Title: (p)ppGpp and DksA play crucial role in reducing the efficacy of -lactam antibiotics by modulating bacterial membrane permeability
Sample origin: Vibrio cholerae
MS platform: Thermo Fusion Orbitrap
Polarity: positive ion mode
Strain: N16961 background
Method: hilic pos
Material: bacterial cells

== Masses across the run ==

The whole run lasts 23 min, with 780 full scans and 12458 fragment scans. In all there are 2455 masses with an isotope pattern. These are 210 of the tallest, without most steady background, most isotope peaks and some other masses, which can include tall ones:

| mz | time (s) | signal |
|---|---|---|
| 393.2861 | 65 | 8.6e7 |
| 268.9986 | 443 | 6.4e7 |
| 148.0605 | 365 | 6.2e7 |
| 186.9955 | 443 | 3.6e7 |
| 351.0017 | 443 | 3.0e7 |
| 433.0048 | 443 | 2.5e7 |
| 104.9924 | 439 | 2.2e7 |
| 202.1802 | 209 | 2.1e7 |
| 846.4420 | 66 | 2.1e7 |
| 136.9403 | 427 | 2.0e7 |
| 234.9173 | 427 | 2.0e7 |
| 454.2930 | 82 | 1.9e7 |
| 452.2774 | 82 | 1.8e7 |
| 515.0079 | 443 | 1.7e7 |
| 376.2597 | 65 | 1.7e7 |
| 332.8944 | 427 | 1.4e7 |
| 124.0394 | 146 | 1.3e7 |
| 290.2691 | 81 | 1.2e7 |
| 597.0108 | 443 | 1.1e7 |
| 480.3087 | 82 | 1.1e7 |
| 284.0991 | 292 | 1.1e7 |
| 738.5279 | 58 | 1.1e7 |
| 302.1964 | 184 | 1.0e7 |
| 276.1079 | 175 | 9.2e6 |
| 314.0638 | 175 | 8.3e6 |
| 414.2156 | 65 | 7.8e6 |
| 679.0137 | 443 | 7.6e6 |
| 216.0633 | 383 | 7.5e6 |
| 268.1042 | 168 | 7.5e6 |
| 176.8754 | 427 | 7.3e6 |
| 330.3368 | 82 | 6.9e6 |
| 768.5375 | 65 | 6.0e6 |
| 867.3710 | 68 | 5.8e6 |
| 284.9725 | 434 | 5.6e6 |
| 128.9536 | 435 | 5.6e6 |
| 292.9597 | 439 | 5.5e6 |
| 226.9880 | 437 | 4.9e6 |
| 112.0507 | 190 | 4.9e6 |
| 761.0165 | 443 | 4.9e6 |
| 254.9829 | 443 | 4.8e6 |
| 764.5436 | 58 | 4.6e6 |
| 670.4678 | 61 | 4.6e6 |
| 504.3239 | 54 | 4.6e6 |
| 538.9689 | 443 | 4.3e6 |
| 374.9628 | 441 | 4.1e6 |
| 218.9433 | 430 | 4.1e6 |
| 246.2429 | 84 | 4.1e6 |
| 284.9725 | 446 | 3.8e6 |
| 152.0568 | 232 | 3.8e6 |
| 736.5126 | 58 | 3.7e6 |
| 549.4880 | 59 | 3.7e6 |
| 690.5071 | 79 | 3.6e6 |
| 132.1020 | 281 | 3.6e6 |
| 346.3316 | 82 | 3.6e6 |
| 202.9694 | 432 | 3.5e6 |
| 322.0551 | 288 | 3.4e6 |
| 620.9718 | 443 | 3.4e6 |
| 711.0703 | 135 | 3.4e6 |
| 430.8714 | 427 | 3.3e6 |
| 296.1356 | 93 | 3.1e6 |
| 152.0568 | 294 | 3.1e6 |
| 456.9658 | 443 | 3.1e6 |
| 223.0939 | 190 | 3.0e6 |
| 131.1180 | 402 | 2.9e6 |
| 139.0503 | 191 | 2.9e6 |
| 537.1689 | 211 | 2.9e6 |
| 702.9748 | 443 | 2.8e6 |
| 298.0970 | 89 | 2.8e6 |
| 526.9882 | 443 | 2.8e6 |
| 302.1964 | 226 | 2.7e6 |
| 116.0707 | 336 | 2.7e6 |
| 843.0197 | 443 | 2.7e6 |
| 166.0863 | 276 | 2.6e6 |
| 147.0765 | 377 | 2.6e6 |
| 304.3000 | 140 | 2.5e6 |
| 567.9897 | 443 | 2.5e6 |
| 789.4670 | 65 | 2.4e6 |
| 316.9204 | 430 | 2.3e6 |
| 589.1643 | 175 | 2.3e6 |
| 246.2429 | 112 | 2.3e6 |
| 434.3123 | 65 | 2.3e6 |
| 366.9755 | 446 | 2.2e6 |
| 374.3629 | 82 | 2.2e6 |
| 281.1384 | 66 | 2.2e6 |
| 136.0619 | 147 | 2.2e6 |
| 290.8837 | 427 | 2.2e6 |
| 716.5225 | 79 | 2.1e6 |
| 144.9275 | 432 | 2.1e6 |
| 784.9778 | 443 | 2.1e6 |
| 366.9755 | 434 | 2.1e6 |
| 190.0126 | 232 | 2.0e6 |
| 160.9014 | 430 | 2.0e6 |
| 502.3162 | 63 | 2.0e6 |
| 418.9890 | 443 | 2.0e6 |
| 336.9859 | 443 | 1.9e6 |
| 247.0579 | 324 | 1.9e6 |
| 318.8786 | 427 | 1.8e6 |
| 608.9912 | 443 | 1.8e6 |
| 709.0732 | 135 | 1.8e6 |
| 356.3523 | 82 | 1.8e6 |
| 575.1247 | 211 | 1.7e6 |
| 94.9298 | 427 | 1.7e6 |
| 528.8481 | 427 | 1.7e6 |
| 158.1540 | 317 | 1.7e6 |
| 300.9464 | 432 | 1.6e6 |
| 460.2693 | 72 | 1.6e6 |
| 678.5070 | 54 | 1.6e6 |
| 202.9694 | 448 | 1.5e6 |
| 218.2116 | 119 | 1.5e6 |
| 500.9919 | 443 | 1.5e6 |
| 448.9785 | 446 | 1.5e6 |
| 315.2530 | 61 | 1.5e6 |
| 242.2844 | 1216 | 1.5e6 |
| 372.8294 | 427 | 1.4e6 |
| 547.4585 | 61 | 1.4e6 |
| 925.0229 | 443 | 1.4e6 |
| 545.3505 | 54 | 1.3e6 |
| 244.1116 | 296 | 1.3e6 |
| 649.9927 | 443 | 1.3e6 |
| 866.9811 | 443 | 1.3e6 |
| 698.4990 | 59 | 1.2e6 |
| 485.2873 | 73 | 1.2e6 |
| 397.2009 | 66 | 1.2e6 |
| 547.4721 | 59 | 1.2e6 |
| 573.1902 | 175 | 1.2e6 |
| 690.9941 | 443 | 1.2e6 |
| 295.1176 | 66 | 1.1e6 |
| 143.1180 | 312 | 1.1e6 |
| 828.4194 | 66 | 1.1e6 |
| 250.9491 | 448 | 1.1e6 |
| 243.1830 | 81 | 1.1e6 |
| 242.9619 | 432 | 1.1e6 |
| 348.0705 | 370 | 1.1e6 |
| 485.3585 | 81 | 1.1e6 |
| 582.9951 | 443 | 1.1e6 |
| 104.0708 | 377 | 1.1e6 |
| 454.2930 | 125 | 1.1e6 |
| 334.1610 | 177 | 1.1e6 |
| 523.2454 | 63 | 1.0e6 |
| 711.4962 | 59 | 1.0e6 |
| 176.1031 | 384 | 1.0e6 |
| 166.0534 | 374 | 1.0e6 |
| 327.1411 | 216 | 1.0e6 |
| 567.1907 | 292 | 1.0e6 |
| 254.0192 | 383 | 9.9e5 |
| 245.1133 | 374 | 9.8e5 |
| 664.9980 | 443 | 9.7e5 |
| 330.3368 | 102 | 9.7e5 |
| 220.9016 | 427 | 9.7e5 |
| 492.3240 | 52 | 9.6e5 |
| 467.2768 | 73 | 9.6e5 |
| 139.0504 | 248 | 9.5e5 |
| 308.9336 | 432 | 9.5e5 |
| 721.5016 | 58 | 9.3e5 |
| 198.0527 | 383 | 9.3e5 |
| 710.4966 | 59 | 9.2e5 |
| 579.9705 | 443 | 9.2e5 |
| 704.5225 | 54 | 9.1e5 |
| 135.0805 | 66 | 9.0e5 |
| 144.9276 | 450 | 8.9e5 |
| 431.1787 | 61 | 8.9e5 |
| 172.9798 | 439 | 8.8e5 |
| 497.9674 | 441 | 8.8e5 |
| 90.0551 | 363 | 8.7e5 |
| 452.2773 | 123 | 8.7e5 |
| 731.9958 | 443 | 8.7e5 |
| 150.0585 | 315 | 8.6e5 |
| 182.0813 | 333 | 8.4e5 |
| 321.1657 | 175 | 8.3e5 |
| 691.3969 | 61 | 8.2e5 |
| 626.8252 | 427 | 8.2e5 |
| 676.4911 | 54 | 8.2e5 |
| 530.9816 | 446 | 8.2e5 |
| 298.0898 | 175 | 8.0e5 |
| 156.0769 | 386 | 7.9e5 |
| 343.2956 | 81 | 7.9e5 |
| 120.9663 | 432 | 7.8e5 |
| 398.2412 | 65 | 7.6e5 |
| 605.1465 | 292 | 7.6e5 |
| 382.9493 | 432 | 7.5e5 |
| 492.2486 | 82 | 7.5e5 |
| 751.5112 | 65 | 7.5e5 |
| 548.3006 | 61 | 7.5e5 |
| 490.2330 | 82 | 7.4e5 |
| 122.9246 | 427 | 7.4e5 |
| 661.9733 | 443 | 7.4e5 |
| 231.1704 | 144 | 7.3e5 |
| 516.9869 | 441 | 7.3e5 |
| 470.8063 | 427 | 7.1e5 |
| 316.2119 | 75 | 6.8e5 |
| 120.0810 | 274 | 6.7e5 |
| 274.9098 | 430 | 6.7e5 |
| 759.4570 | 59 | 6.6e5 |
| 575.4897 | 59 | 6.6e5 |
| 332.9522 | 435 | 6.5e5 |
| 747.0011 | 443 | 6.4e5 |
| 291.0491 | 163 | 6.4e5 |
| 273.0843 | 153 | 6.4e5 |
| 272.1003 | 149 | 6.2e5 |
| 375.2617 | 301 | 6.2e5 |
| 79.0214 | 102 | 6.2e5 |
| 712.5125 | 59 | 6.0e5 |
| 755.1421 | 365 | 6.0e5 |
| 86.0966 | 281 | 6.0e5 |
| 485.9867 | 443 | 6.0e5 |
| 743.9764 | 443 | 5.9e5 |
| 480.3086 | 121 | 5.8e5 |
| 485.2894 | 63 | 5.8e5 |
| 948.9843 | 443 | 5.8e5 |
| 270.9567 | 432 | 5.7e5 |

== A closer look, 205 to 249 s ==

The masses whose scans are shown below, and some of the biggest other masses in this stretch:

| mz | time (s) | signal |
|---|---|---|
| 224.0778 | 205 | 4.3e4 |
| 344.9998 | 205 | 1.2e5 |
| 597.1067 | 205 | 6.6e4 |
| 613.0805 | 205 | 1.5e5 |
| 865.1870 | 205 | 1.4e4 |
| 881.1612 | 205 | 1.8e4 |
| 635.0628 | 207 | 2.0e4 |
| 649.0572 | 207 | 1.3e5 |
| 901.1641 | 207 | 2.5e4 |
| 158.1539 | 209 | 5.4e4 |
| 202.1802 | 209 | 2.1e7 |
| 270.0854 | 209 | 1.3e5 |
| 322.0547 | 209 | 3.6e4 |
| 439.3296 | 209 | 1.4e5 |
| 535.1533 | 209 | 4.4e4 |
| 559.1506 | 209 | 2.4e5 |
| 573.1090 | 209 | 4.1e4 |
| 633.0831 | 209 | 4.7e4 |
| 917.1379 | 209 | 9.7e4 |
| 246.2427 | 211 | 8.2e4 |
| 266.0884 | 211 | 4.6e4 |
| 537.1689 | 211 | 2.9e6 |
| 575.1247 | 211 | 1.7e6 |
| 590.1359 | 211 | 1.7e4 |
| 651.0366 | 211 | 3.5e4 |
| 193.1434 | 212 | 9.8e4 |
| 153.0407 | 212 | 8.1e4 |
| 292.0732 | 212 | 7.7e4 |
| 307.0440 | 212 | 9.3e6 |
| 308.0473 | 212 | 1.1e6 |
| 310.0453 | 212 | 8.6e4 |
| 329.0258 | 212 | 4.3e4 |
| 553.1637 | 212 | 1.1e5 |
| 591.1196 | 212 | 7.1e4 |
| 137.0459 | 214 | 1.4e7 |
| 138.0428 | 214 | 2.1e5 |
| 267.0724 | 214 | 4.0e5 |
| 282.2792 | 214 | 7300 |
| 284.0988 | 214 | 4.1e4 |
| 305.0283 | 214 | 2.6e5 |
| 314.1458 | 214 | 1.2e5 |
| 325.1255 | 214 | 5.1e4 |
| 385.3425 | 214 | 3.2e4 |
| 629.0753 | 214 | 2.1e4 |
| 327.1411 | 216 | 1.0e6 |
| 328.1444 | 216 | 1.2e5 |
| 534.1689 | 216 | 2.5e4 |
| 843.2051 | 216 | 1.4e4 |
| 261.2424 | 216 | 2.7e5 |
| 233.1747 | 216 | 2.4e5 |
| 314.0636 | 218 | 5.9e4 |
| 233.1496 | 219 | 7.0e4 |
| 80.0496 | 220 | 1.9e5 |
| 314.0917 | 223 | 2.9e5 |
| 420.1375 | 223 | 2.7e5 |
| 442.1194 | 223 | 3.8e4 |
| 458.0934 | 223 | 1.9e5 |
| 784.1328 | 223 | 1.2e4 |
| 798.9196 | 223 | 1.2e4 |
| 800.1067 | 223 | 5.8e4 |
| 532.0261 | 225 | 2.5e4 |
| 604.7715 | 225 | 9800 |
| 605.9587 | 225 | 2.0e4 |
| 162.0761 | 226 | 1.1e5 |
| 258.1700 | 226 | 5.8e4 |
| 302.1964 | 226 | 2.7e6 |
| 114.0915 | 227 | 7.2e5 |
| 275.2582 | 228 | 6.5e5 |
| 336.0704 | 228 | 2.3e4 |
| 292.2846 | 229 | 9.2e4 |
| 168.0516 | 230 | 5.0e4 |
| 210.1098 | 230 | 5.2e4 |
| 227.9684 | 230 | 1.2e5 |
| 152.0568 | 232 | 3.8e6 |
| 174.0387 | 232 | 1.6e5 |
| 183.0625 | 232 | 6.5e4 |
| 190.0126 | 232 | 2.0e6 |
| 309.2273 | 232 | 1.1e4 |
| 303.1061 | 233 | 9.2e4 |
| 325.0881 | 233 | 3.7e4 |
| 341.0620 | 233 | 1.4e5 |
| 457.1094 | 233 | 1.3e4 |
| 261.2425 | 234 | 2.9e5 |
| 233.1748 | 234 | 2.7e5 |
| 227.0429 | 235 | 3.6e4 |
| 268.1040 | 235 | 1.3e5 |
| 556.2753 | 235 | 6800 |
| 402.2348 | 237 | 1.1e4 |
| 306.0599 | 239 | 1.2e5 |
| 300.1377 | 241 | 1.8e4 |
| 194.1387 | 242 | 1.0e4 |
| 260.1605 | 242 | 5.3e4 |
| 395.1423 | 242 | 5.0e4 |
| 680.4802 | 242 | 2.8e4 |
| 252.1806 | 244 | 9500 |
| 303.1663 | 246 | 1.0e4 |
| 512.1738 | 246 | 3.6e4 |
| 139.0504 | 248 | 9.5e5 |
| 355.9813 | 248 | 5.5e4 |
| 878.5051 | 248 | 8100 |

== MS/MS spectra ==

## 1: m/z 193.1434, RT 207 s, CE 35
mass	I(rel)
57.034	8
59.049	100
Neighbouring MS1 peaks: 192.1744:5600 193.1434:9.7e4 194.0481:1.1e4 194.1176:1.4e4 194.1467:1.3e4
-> Ion C9H21O4+, likely [M+H]+ of C9H20O4; structure open.
Annotated peaks:
59.049 C3H7O+
57.034 C3H5O+

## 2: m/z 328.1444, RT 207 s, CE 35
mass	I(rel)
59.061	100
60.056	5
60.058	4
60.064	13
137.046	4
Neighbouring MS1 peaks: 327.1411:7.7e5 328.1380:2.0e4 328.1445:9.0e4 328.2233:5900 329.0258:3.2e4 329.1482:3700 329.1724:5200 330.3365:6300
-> Candidate ion formulas, none certain: C21H18N3O+ 0.90. Top candidate: [M+H]+ of C21H17N3O. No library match.

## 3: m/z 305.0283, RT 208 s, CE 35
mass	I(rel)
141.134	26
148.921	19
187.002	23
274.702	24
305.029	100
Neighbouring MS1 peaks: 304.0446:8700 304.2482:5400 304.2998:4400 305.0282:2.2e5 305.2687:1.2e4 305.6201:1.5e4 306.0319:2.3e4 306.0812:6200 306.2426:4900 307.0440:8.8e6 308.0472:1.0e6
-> Composition C10H10KN4O5+; not identified further. Another ion of the same compound would help confirm this.

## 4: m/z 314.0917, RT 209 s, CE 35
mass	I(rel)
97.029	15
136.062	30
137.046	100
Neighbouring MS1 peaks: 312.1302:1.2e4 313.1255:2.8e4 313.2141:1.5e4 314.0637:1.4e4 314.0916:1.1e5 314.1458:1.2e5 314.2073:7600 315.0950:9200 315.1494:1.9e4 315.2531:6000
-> Tentatively 5'-Deoxy-5'-(methylsulfinyl)adenosine, C[S+]([O-])CC1OC(n2cnc3c(N)ncnc32)C(O)C1O (C11H15N5O4S, [M+H]+). Likely class: 5'-deoxyribonucleosides. This scan alone may not settle the call. The spectrum may be mixed.
Ranked candidates for C11H15N5O4S [M+H]+:
5'-Deoxy-5'-(methylsulfinyl)adenosine, C[S+]([O-])CC1OC(n2cnc3c(N)ncnc32)C(O)C1O: 66%
other: 34%
Annotated peaks:
137.046 C5H5N4O+
136.062 C5H6N5+
97.029 C5H5O2+

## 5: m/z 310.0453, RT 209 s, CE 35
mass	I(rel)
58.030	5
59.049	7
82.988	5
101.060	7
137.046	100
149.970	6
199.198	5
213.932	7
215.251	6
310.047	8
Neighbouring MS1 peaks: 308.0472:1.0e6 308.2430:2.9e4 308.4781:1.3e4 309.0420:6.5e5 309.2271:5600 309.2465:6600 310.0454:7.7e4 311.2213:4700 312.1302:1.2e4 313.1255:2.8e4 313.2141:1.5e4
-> Formula: undetermined. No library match.

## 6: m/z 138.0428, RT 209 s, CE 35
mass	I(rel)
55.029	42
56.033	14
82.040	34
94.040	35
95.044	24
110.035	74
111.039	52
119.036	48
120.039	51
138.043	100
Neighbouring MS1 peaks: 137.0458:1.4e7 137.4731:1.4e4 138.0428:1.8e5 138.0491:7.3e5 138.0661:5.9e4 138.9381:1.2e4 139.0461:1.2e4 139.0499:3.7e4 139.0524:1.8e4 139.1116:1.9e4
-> Formula: undetermined. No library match. The spectrum may be mixed.

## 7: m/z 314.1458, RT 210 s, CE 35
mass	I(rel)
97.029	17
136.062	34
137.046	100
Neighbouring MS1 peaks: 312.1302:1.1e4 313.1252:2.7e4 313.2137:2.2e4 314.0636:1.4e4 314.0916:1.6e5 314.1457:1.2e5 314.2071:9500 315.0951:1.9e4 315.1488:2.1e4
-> Formula: undetermined. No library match. The spectrum may be mixed.

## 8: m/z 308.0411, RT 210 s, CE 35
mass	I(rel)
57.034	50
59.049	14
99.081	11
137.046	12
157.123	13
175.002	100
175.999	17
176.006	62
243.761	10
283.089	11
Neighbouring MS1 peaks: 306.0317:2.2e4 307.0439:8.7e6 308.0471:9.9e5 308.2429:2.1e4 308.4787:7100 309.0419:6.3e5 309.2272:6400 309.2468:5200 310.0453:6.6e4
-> Formula: undetermined. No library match. The spectrum may be mixed.

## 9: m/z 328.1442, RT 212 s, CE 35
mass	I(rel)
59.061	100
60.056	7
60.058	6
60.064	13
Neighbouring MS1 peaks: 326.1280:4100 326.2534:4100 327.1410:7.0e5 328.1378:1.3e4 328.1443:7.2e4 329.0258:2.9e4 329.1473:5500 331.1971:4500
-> Candidate ion formulas, none certain: C21H18N3O+ 0.24. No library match.

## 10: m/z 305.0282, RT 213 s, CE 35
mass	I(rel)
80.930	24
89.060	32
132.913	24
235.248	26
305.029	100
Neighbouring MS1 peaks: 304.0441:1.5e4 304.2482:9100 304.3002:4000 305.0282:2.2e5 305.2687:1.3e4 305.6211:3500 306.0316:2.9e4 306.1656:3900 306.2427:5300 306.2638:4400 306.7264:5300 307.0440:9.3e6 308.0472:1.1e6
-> Composition C10H10KN4O5+; not identified further. Another ion of the same compound would help confirm this.

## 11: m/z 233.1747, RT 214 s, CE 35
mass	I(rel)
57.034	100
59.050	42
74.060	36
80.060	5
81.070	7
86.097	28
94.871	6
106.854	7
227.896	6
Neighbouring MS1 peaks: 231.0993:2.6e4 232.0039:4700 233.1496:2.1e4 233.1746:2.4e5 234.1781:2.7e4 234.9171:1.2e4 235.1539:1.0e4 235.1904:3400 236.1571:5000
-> Formula: undetermined. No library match.

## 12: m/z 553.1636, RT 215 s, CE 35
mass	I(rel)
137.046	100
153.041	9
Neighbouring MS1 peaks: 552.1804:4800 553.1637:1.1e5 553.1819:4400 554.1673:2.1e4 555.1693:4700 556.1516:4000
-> Candidate ion formulas, none certain: C19H29N4O15+ 0.12. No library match.

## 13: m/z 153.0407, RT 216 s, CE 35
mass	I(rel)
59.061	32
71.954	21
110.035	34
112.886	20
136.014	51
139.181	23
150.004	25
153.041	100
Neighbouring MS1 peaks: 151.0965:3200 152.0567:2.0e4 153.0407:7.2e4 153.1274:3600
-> Tentatively Oxypurinol, O=c1nc2[nH][nH]cc-2c(=O)[nH]1 (C5H4N4O2, [M+H]+).

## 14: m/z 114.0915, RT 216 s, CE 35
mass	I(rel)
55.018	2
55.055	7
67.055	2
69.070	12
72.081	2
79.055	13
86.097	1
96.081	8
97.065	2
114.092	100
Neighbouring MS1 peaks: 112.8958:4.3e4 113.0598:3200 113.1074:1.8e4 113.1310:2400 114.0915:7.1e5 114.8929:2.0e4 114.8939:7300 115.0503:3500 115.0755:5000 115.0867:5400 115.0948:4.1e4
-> Composition C6H12NO+; not identified further.
Annotated peaks:
114.092 C6H12NO+ precursor
97.065 C6H9O+ loss of NH3
96.081 C6H10N+ loss of H2O
86.097 C5H12N+ loss of CO
79.055 C6H7+ loss of H2O + NH3
72.081 C4H10N+ loss of C2H2O
69.070 C5H9+ loss of CH3NO
67.055 C5H7+ loss of CH5NO
55.055 C4H7+ loss of C2H5NO
55.018 C3H3O+ loss of C3H9N

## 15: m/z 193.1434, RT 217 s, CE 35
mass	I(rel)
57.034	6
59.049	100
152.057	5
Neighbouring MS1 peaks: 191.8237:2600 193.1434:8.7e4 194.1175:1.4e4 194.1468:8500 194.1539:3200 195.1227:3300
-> Ion C9H21O4+, likely [M+H]+ of C9H20O4; structure open. Likely class: Organooxygen compounds.
Ranked candidates for C9H20O4 [M+H]+:
2-[2-(2-hydroxypropoxy)propoxy]propan-1-ol, CC(O)COC(C)COC(C)CO: 15%
3-[3-(3-hydroxypropoxy)propoxy]propan-1-ol, OCCCOCCCOCCCO: 4%
other: 81%
Annotated peaks:
59.049 C3H7O+
57.034 C3H5O+

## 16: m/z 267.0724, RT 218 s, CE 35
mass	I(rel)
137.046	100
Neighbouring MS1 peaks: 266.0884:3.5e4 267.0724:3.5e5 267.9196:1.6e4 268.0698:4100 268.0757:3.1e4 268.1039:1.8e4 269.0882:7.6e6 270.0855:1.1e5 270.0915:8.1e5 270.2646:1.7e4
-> Elutes with scan 3, and the two masses fit one molecule, C10H10N4O5, as [M+K]+ there and [M+H]+ here. The ion is then C10H11N4O5+.
Ranked candidates for C10H10N4O5 [M+H]+:
O=CC(CO)OC(C=O)n1cnc2c(=O)[nH]cnc21: 45%
other: 55%
Annotated peaks:
137.046 C5H5N4O+

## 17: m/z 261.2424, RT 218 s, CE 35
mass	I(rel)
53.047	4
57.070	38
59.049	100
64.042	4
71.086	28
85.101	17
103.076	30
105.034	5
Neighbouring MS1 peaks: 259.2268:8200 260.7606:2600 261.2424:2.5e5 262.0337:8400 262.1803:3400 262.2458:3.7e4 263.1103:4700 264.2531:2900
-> Ion C15H33O3+, likely [M+H]+ of C15H32O3; structure open. Likely class: Organooxygen compounds.
Ranked candidates for C15H32O3 [M+H]+:
1-[2-(2-methoxyethoxy)ethoxy]decane, CCCCCCCCCCOCCOCCOC: 45%
other: 55%
Annotated peaks:
103.076 C5H11O2+
85.101 C6H13+
71.086 C5H11+
59.049 C3H7O+
57.070 C4H9+

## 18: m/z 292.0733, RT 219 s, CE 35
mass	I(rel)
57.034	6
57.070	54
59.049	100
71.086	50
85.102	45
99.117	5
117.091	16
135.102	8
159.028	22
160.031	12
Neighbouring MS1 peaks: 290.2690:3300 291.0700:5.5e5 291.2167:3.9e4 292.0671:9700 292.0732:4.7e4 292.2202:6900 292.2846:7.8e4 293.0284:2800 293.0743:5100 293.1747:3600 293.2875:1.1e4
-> Composition C10H12N4NaO5+; not identified further. The selected precursor is its M+1 isotope peak. The spectrum may be mixed.

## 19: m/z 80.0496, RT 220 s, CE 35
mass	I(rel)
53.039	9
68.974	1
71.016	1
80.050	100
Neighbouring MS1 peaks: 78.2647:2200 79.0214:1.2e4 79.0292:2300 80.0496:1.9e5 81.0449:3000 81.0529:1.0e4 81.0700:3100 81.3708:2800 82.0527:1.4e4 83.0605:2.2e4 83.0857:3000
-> Composition C5H6N+; not identified further.
Annotated peaks:
80.050 C5H6N+ precursor
53.039 C4H5+ loss of HCN

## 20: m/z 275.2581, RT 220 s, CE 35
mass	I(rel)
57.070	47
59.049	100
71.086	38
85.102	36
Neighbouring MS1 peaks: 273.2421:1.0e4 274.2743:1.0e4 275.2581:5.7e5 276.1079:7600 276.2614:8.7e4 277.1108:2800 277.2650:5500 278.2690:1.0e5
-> Ion C16H35O3+, likely [M+H]+ of C16H34O3; structure open.
Ranked candidates for C16H34O3 [M+H]+:
1-(1-decoxypropan-2-yloxy)propan-2-ol, CCCCCCCCCCOCC(C)OCC(C)O: 11%
CC(C)CCCC(C)CCOCC(C)OCC(C)O (in silico): 8%
other: 81%
Annotated peaks:
85.102 C6H13+
71.086 C5H11+
59.049 C3H7O+
57.070 C4H9+

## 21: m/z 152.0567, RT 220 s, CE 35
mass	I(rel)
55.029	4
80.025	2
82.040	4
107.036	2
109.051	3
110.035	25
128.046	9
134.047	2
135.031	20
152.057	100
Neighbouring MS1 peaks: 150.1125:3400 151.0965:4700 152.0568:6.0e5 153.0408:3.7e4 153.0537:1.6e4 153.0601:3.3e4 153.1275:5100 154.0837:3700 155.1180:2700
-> Putatively guanine (C5H5N5O, [M+H]+): Nc1nc2nc[nH]c2c(=O)[nH]1.
Annotated peaks:
152.057 C5H6N5O+ precursor
135.031 C5H3N4O+ loss of NH3
134.047 C5H4N5+ loss of H2O
110.035 C4H4N3O+ loss of CH2N2
109.051 C4H5N4+ loss of HNCO

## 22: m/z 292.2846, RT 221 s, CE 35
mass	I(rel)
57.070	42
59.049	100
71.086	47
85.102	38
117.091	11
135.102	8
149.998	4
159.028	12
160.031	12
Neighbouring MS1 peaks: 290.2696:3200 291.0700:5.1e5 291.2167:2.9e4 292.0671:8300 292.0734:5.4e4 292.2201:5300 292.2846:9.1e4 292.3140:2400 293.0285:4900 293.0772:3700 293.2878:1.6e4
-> Ion C16H38NO3+, likely [M+NH4]+ of C16H34O3; structure open.
Annotated peaks:
135.102 C6H15O3+
117.091 C6H13O2+
85.102 C6H13+
71.086 C5H11+
59.049 C3H7O+
57.070 C4H9+

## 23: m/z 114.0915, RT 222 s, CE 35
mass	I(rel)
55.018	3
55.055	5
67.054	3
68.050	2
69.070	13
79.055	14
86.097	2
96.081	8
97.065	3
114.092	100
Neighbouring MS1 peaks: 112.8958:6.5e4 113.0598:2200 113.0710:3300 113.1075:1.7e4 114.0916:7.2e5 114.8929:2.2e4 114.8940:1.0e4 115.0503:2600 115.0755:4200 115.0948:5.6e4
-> Composition C6H12NO+; not identified further.
Annotated peaks:
114.092 C6H12NO+ precursor
97.065 C6H9O+ loss of NH3
96.081 C6H10N+ loss of H2O
86.097 C5H12N+ loss of CO
79.055 C6H7+ loss of H2O + NH3
69.070 C5H9+ loss of CH3NO
68.050 C4H6N+ loss of C2H6O
67.054 C5H7+ loss of CH5NO
55.055 C4H7+ loss of C2H5NO
55.018 C3H3O+ loss of C3H9N

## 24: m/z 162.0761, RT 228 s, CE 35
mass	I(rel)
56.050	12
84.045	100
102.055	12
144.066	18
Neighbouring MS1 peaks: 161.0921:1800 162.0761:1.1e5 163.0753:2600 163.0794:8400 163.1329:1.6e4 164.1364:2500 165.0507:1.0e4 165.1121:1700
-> [M+H]+ of C6H11NO4; a weak lead is methyl glutamate, COC(=O)C(N)CCC(=O)O or something close to it. Likely class: Carboxylic acids and derivatives.
Ranked candidates for C6H11NO4 [M+H]+:
methyl glutamate, COC(=O)C(N)CCC(=O)O: 36%
other: 64%
Annotated peaks:
144.066 C6H10NO3+ loss of H2O
102.055 C4H8NO2+ loss of C2H4O2
84.045 C4H6NO+ loss of C2H6O3
56.050 C3H6N+

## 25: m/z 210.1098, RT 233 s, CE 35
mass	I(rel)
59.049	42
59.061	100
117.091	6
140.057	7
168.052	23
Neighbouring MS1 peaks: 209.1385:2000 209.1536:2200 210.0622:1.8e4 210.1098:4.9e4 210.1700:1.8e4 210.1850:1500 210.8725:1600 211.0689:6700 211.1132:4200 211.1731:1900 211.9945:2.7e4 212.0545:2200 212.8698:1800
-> Formula: undetermined. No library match.

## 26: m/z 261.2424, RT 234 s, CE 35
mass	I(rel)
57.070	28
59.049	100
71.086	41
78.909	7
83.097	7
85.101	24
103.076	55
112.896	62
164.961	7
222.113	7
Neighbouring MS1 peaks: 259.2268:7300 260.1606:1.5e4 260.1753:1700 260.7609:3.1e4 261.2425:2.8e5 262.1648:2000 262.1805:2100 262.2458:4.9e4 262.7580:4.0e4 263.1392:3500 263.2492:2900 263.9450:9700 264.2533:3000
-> Ion C15H33O3+, likely [M+H]+ of C15H32O3; structure open. Likely class: Organooxygen compounds.
Ranked candidates for C15H32O3 [M+H]+:
1-[2-(2-methoxyethoxy)ethoxy]decane, CCCCCCCCCCOCCOCCOC: 45%
other: 55%
Annotated peaks:
103.076 C5H11O2+
85.101 C6H13+
71.086 C5H11+
59.049 C3H7O+
57.070 C4H9+

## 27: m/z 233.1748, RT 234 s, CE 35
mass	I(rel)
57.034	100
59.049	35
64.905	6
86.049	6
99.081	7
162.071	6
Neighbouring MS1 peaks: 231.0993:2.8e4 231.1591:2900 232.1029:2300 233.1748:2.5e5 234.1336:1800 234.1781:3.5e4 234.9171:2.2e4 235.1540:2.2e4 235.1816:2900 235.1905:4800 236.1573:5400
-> Composition C12H25O4+; not identified further.
Ranked candidates:
C=CCOCC(C)OCC(C)OCC(C)O as [M+H]+: 15%
Tetrapropylene glycol, CC(O)COC(C)COC(C)COC(C)CO as [M+H-H2O]+: 5%
other: 80%
Annotated peaks:
99.081 C6H11O+
59.049 C3H7O+
57.034 C3H5O+

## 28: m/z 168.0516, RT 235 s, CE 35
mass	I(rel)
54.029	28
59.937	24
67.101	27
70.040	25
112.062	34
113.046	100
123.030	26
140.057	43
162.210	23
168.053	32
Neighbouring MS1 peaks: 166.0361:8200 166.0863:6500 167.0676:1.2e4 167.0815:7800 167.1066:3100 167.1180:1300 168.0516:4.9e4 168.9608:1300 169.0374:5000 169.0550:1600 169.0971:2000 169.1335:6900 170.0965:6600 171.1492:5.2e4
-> Ion C5H6N5O2+, likely [M+H]+ of C5H5N5O2; structure open.
Ranked candidates for C5H5N5O2 [M+H]+:
Nc1c(=O)ncn2c(=O)[nH][nH]c12: 10%
8-Hydroxy-guanine, Nc1nc(=O)c2[nH]c(=O)[nH]c2[nH]1: 9%
2,8-Dihydroxyadenine, Nc1nc(O)nc2nc(O)[nH]c12: 5%
8-amino-3,5-dihydropurine-2,6-dione, NC1=NC2C(=O)NC(=O)NC2=N1: 4%
other: 72%
Annotated peaks:
168.053 C5H6N5O2+ precursor
123.030 C4H3N4O+ loss of CH3NO

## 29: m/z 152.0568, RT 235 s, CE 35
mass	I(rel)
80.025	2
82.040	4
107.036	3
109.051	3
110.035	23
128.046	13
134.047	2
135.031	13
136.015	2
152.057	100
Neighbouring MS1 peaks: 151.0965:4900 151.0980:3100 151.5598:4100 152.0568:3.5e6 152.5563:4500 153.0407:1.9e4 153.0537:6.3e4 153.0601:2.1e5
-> guanine, C5H5N5O, [M+H]+, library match (level 2). SMILES Nc1nc2nc[nH]c2c(=O)[nH]1. Belongs to Organoheterocyclic compounds / Imidazopyrimidines.
Annotated peaks:
152.057 C5H6N5O+ precursor
135.031 C5H3N4O+ loss of NH3
134.047 C5H4N5+ loss of H2O
110.035 C4H4N3O+ loss of CH2N2
109.051 C4H5N4+ loss of HNCO

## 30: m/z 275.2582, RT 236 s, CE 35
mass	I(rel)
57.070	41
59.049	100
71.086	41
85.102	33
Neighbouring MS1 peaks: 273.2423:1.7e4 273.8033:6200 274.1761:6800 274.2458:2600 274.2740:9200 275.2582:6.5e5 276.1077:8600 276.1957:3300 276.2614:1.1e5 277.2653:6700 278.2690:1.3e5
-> Ion C16H35O3+, likely [M+H]+ of C16H34O3; structure open.
Ranked candidates for C16H34O3 [M+H]+:
1-(1-decoxypropan-2-yloxy)propan-2-ol, CCCCCCCCCCOCC(C)OCC(C)O: 11%
CC(C)CCCC(C)CCOCC(C)OCC(C)O (in silico): 8%
other: 81%
Annotated peaks:
85.102 C6H13+
71.086 C5H11+
59.049 C3H7O+
57.070 C4H9+

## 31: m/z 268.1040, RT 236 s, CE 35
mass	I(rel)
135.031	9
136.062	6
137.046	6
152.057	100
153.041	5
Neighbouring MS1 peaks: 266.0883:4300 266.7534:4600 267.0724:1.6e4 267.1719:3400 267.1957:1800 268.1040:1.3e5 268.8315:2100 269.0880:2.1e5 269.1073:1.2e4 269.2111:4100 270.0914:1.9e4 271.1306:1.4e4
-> [M+H]+, C10H13N5O4, N=c1nc(O)c2ncn(C3CC(O)C(CO)O3)c2[nH]1, 2'-Deoxyguanosine [level 2]. (Purine nucleosides).
Annotated peaks:
153.041 C5H5N4O2+
152.057 C5H6N5O+ from *n1cnc2c(O)nc(=N)[nH]c21
135.031 C5H3N4O+

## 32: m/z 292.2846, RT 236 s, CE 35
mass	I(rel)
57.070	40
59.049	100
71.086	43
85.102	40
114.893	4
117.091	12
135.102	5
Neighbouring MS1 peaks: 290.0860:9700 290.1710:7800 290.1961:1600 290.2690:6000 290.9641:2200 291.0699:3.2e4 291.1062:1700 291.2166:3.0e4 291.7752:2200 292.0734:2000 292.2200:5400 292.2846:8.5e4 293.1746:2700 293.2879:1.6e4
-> Ion C16H38NO3+, likely [M+NH4]+ of C16H34O3; structure open.
Annotated peaks:
135.102 C6H15O3+
117.091 C6H13O2+
85.102 C6H13+
71.086 C5H11+
59.049 C3H7O+
57.070 C4H9+

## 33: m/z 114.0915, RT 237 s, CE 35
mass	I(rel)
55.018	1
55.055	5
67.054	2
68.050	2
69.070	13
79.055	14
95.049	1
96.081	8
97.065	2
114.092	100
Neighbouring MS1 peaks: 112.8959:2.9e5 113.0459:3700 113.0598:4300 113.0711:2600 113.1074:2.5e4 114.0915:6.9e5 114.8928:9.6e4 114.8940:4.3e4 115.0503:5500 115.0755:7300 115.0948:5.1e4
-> Composition C6H12NO+; not identified further.
Annotated peaks:
114.092 C6H12NO+ precursor
97.065 C6H9O+ loss of NH3
96.081 C6H10N+ loss of H2O
79.055 C6H7+ loss of H2O + NH3
69.070 C5H9+ loss of CH3NO
68.050 C4H6N+ loss of C2H6O
67.054 C5H7+ loss of CH5NO
55.055 C4H7+ loss of C2H5NO
55.018 C3H3O+ loss of C3H9N

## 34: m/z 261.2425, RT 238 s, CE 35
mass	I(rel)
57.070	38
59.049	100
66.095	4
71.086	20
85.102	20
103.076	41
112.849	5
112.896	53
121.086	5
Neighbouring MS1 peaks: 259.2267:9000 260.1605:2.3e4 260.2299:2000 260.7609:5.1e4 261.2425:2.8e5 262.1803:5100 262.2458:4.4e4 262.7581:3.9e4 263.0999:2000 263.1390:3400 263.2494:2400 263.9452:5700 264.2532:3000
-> Ion C15H33O3+, likely [M+H]+ of C15H32O3; structure open. Likely class: Organooxygen compounds.
Ranked candidates for C15H32O3 [M+H]+:
1-[2-(2-methoxyethoxy)ethoxy]decane, CCCCCCCCCCOCCOCCOC: 45%
other: 55%
Annotated peaks:
121.086 C5H13O3+
103.076 C5H11O2+
85.102 C6H13+
71.086 C5H11+
59.049 C3H7O+
57.070 C4H9+

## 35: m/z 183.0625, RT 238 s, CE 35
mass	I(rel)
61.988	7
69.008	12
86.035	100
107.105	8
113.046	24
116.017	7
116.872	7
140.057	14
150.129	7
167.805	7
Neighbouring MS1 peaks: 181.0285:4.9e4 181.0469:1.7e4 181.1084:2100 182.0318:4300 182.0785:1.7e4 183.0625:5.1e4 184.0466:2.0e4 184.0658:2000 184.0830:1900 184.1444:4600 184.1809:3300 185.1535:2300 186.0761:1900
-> Ion C5H7N6O2+, likely [M+H]+ of C5H6N6O2; structure open.
Annotated peaks:
69.008 C2HN2O+

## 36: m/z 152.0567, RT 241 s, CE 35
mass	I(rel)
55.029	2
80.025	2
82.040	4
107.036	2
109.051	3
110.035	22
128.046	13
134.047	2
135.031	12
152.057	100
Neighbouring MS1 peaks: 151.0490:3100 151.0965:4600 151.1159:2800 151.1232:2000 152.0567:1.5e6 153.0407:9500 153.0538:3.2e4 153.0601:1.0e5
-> [M+H]+, C5H5N5O, n1c[nH]c2c(=O)[nH]c(N)nc12, guanine [level 2]. (Organoheterocyclic compounds / Imidazopyrimidines).
Annotated peaks:
152.057 C5H6N5O+ precursor
135.031 C5H3N4O+ loss of NH3
134.047 C5H4N5+ loss of H2O
110.035 C4H4N3O+ loss of CH2N2
109.051 C4H5N4+ loss of HNCO

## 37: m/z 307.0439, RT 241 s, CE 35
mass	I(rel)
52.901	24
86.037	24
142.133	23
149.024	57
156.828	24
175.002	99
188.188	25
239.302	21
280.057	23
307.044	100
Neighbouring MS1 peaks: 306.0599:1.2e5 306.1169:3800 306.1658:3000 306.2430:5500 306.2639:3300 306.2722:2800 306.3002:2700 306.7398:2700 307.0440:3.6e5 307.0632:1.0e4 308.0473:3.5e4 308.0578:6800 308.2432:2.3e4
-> Composition C10H12KN4O5+; not identified further. Another ion of the same compound would help confirm this.
Annotated peaks:
307.044 C10H12KN4O5+ precursor
175.002 C5H4KN4O+

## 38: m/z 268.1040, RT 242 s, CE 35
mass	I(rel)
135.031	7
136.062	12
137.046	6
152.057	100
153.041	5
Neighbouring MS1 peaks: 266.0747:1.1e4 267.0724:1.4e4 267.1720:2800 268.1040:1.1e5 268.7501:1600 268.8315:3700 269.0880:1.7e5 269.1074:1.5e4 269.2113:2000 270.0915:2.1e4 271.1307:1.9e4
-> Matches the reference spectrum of 2'-Deoxyguanosine. Formula C10H13N5O4, ion [M+H]+, structure N=c1nc(O)c2ncn(C3CC(O)C(CO)O3)c2[nH]1.
Annotated peaks:
153.041 C5H5N4O2+
152.057 C5H6N5O+ from *n1cnc2c(O)nc(=N)[nH]c21
135.031 C5H3N4O+

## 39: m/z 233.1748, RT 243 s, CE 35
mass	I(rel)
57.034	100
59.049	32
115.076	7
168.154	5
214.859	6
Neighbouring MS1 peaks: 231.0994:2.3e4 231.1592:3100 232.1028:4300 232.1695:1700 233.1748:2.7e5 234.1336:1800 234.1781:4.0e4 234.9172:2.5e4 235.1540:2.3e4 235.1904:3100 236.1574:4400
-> Ion C12H25O4+, likely [M+H]+ of C12H24O4; structure open.
Annotated peaks:
115.076 C6H11O2+
59.049 C3H7O+
57.034 C3H5O+

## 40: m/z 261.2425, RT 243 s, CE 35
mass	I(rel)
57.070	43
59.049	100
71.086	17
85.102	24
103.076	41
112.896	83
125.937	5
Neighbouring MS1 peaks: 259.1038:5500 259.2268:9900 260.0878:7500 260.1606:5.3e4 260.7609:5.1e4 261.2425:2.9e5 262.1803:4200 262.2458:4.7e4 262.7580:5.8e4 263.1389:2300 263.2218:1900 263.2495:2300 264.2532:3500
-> Ion C15H33O3+, likely [M+H]+ of C15H32O3; structure open. Likely class: Organooxygen compounds.
Ranked candidates for C15H32O3 [M+H]+:
1-[2-(2-methoxyethoxy)ethoxy]decane, CCCCCCCCCCOCCOCCOC: 45%
other: 55%
Annotated peaks:
103.076 C5H11O2+
85.102 C6H13+
71.086 C5H11+
59.049 C3H7O+
57.070 C4H9+

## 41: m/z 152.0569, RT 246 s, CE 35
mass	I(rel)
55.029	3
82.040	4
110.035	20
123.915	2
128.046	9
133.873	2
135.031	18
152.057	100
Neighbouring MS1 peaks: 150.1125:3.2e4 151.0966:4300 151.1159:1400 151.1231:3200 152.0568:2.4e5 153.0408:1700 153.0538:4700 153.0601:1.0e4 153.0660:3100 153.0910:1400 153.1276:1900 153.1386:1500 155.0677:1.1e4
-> Composition C5H6N5O+; not identified further. Likely class: Imidazopyrimidines.
Annotated peaks:
152.057 C5H6N5O+ precursor
135.031 C5H3N4O+ loss of NH3
110.035 C4H4N3O+ loss of CH2N2
82.040 C3H4N3+ loss of C2H2N2O
55.029 C2H3N2+ loss of C3H3N3O

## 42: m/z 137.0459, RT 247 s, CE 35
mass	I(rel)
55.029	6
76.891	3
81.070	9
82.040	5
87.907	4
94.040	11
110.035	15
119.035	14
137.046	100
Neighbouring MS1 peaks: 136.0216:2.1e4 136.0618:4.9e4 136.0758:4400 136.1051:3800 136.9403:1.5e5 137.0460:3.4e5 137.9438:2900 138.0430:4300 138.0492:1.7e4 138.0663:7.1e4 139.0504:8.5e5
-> Composition C5H5N4O+; not identified further. Likely class: Imidazopyrimidines. May be an in-source fragment.
Annotated peaks:
137.046 C5H5N4O+ precursor
119.035 C5H3N4+ loss of H2O
110.035 C4H4N3O+ loss of HCN
94.040 C4H4N3+ loss of HNCO
82.040 C3H4N3+ loss of C2HNO
55.029 C2H3N2+ loss of C3H2N2O

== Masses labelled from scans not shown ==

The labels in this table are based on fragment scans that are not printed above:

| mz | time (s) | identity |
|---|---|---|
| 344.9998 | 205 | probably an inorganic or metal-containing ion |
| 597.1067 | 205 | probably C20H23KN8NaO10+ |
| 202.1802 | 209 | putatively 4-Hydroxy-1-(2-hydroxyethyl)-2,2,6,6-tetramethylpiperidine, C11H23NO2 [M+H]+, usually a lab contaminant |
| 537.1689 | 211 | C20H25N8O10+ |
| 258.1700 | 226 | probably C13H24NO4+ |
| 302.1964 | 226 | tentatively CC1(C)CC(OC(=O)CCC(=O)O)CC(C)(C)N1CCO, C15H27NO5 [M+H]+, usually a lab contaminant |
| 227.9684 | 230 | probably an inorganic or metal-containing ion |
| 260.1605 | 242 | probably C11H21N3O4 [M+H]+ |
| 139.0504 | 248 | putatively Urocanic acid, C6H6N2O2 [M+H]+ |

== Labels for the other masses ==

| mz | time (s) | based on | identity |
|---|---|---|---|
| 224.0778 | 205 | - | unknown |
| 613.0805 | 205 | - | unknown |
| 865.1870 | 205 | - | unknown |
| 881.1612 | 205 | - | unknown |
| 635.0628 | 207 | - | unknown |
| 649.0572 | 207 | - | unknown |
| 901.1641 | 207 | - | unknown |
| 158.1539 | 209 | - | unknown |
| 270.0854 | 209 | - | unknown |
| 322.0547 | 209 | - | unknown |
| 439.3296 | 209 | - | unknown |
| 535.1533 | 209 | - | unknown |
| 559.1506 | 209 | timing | probably [2M+Na]+ of the molecule that gives 307.0440 (C10H12N4O5) |
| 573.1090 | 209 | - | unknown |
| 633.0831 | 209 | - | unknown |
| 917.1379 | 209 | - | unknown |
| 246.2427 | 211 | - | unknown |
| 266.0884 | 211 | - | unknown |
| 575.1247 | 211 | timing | probably [2M+K]+ of the molecule that gives 307.0440 (C10H12N4O5) |
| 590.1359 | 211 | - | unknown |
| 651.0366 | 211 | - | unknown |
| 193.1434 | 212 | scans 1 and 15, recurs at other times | probably C9H20O4 [M+H]+ (perhaps background, or a peak's tail) |
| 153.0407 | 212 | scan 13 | tentatively Oxypurinol, C5H4N4O2 [M+H]+ |
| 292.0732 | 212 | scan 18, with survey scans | probably an isotope peak of 291.0699 |
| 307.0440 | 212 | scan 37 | probably C10H12KN4O5+, which with 559.1506 and 575.1247 fits [M+K]+ of C10H12N4O5 |
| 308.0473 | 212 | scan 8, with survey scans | probably an isotope peak of 307.0440 |
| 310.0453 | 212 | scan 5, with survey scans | probably an isotope peak of 307.0440 |
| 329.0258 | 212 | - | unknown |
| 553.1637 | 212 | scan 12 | unknown |
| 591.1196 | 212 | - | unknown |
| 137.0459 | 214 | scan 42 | C5H5N4O+ |
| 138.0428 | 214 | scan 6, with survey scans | probably an isotope peak of 137.0459 |
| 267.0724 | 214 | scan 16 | probably C10H10N4O5 [M+H]+ |
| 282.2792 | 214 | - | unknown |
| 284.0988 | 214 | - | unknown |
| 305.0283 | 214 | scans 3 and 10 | probably C10H10KN4O5+ |
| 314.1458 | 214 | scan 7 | unknown |
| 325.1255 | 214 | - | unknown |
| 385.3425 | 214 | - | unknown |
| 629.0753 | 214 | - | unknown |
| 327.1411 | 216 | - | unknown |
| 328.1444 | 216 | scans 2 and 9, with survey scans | probably an isotope peak of 327.1411 |
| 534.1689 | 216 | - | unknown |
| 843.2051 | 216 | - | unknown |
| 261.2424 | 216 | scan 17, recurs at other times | probably C15H32O3 [M+H]+ (perhaps background, or a peak's tail) |
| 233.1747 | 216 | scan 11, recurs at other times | unknown (perhaps background, or a peak's tail) |
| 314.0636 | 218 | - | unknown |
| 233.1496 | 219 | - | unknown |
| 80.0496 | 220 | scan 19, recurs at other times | C5H6N+ (perhaps background, or a peak's tail) |
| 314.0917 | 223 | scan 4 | tentatively 5'-Deoxy-5'-(methylsulfinyl)adenosine, C11H15N5O4S [M+H]+ (the spectrum may be mixed) |
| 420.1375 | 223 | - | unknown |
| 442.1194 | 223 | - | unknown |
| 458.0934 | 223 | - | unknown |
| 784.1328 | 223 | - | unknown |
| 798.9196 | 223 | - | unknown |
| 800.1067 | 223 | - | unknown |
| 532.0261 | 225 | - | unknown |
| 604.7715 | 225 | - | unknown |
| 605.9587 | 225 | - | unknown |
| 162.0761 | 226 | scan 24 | tentatively methyl glutamate or an isomer, C6H11NO4 [M+H]+ |
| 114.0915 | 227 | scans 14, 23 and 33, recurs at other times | C6H12NO+ (perhaps background, or a peak's tail) |
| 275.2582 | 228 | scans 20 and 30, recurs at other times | probably C16H34O3 [M+H]+ (perhaps background, or a peak's tail) |
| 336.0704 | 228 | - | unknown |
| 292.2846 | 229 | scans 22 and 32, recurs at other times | probably C16H34O3 [M+NH4]+ (perhaps background, or a peak's tail) |
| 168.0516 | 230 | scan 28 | probably C5H5N5O2 [M+H]+ |
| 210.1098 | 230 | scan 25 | unknown |
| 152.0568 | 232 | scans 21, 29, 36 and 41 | putatively guanine, C5H5N5O [M+H]+ |
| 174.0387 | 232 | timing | probably [M+Na]+ of the molecule that gives 152.0568 (putatively guanine) |
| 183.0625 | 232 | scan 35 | probably C5H6N6O2 [M+H]+ |
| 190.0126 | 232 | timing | probably [M+K]+ of the molecule that gives 152.0568 (putatively guanine) |
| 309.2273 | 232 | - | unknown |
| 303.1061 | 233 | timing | probably [2M+H]+ of the molecule that gives 152.0568 (putatively guanine) |
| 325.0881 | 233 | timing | probably [2M+Na]+ of the molecule that gives 152.0568 (putatively guanine) |
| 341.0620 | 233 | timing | probably [2M+K]+ of the molecule that gives 152.0568 (putatively guanine) |
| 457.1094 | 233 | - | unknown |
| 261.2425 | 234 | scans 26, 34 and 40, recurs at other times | probably C15H32O3 [M+H]+ (perhaps background, or a peak's tail) |
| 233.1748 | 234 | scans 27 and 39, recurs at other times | probably C12H24O4 [M+H]+ (perhaps background, or a peak's tail) |
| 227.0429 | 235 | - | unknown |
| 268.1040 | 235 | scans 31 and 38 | putatively 2'-Deoxyguanosine, C10H13N5O4 [M+H]+ |
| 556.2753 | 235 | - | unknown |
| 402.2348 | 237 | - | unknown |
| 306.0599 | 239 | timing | probably [M+K]+ of the molecule that gives 268.1040 (putatively 2'-Deoxyguanosine) |
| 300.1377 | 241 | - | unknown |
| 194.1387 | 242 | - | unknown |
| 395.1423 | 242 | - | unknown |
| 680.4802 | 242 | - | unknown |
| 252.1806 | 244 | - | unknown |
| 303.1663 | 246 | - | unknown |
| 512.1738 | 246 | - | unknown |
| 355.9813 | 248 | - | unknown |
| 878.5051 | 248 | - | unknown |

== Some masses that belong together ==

- At 212 s, 3 masses probably come from one molecule, C10H12N4O5: 307.0440 [M+K]+, 559.1506 [2M+Na]+ and 575.1247 [2M+K]+.
- At 232 s, 6 masses probably come from one molecule, putatively guanine (C5H5N5O): 152.0568 [M+H]+, 174.0387 [M+Na]+, 190.0126 [M+K]+, 303.1061 [2M+H]+, 325.0881 [2M+Na]+ and 341.0620 [2M+K]+.
- At 235 s, 2 masses probably come from one molecule, putatively 2'-Deoxyguanosine (C10H13N5O4): 268.1040 [M+H]+ and 306.0599 [M+K]+.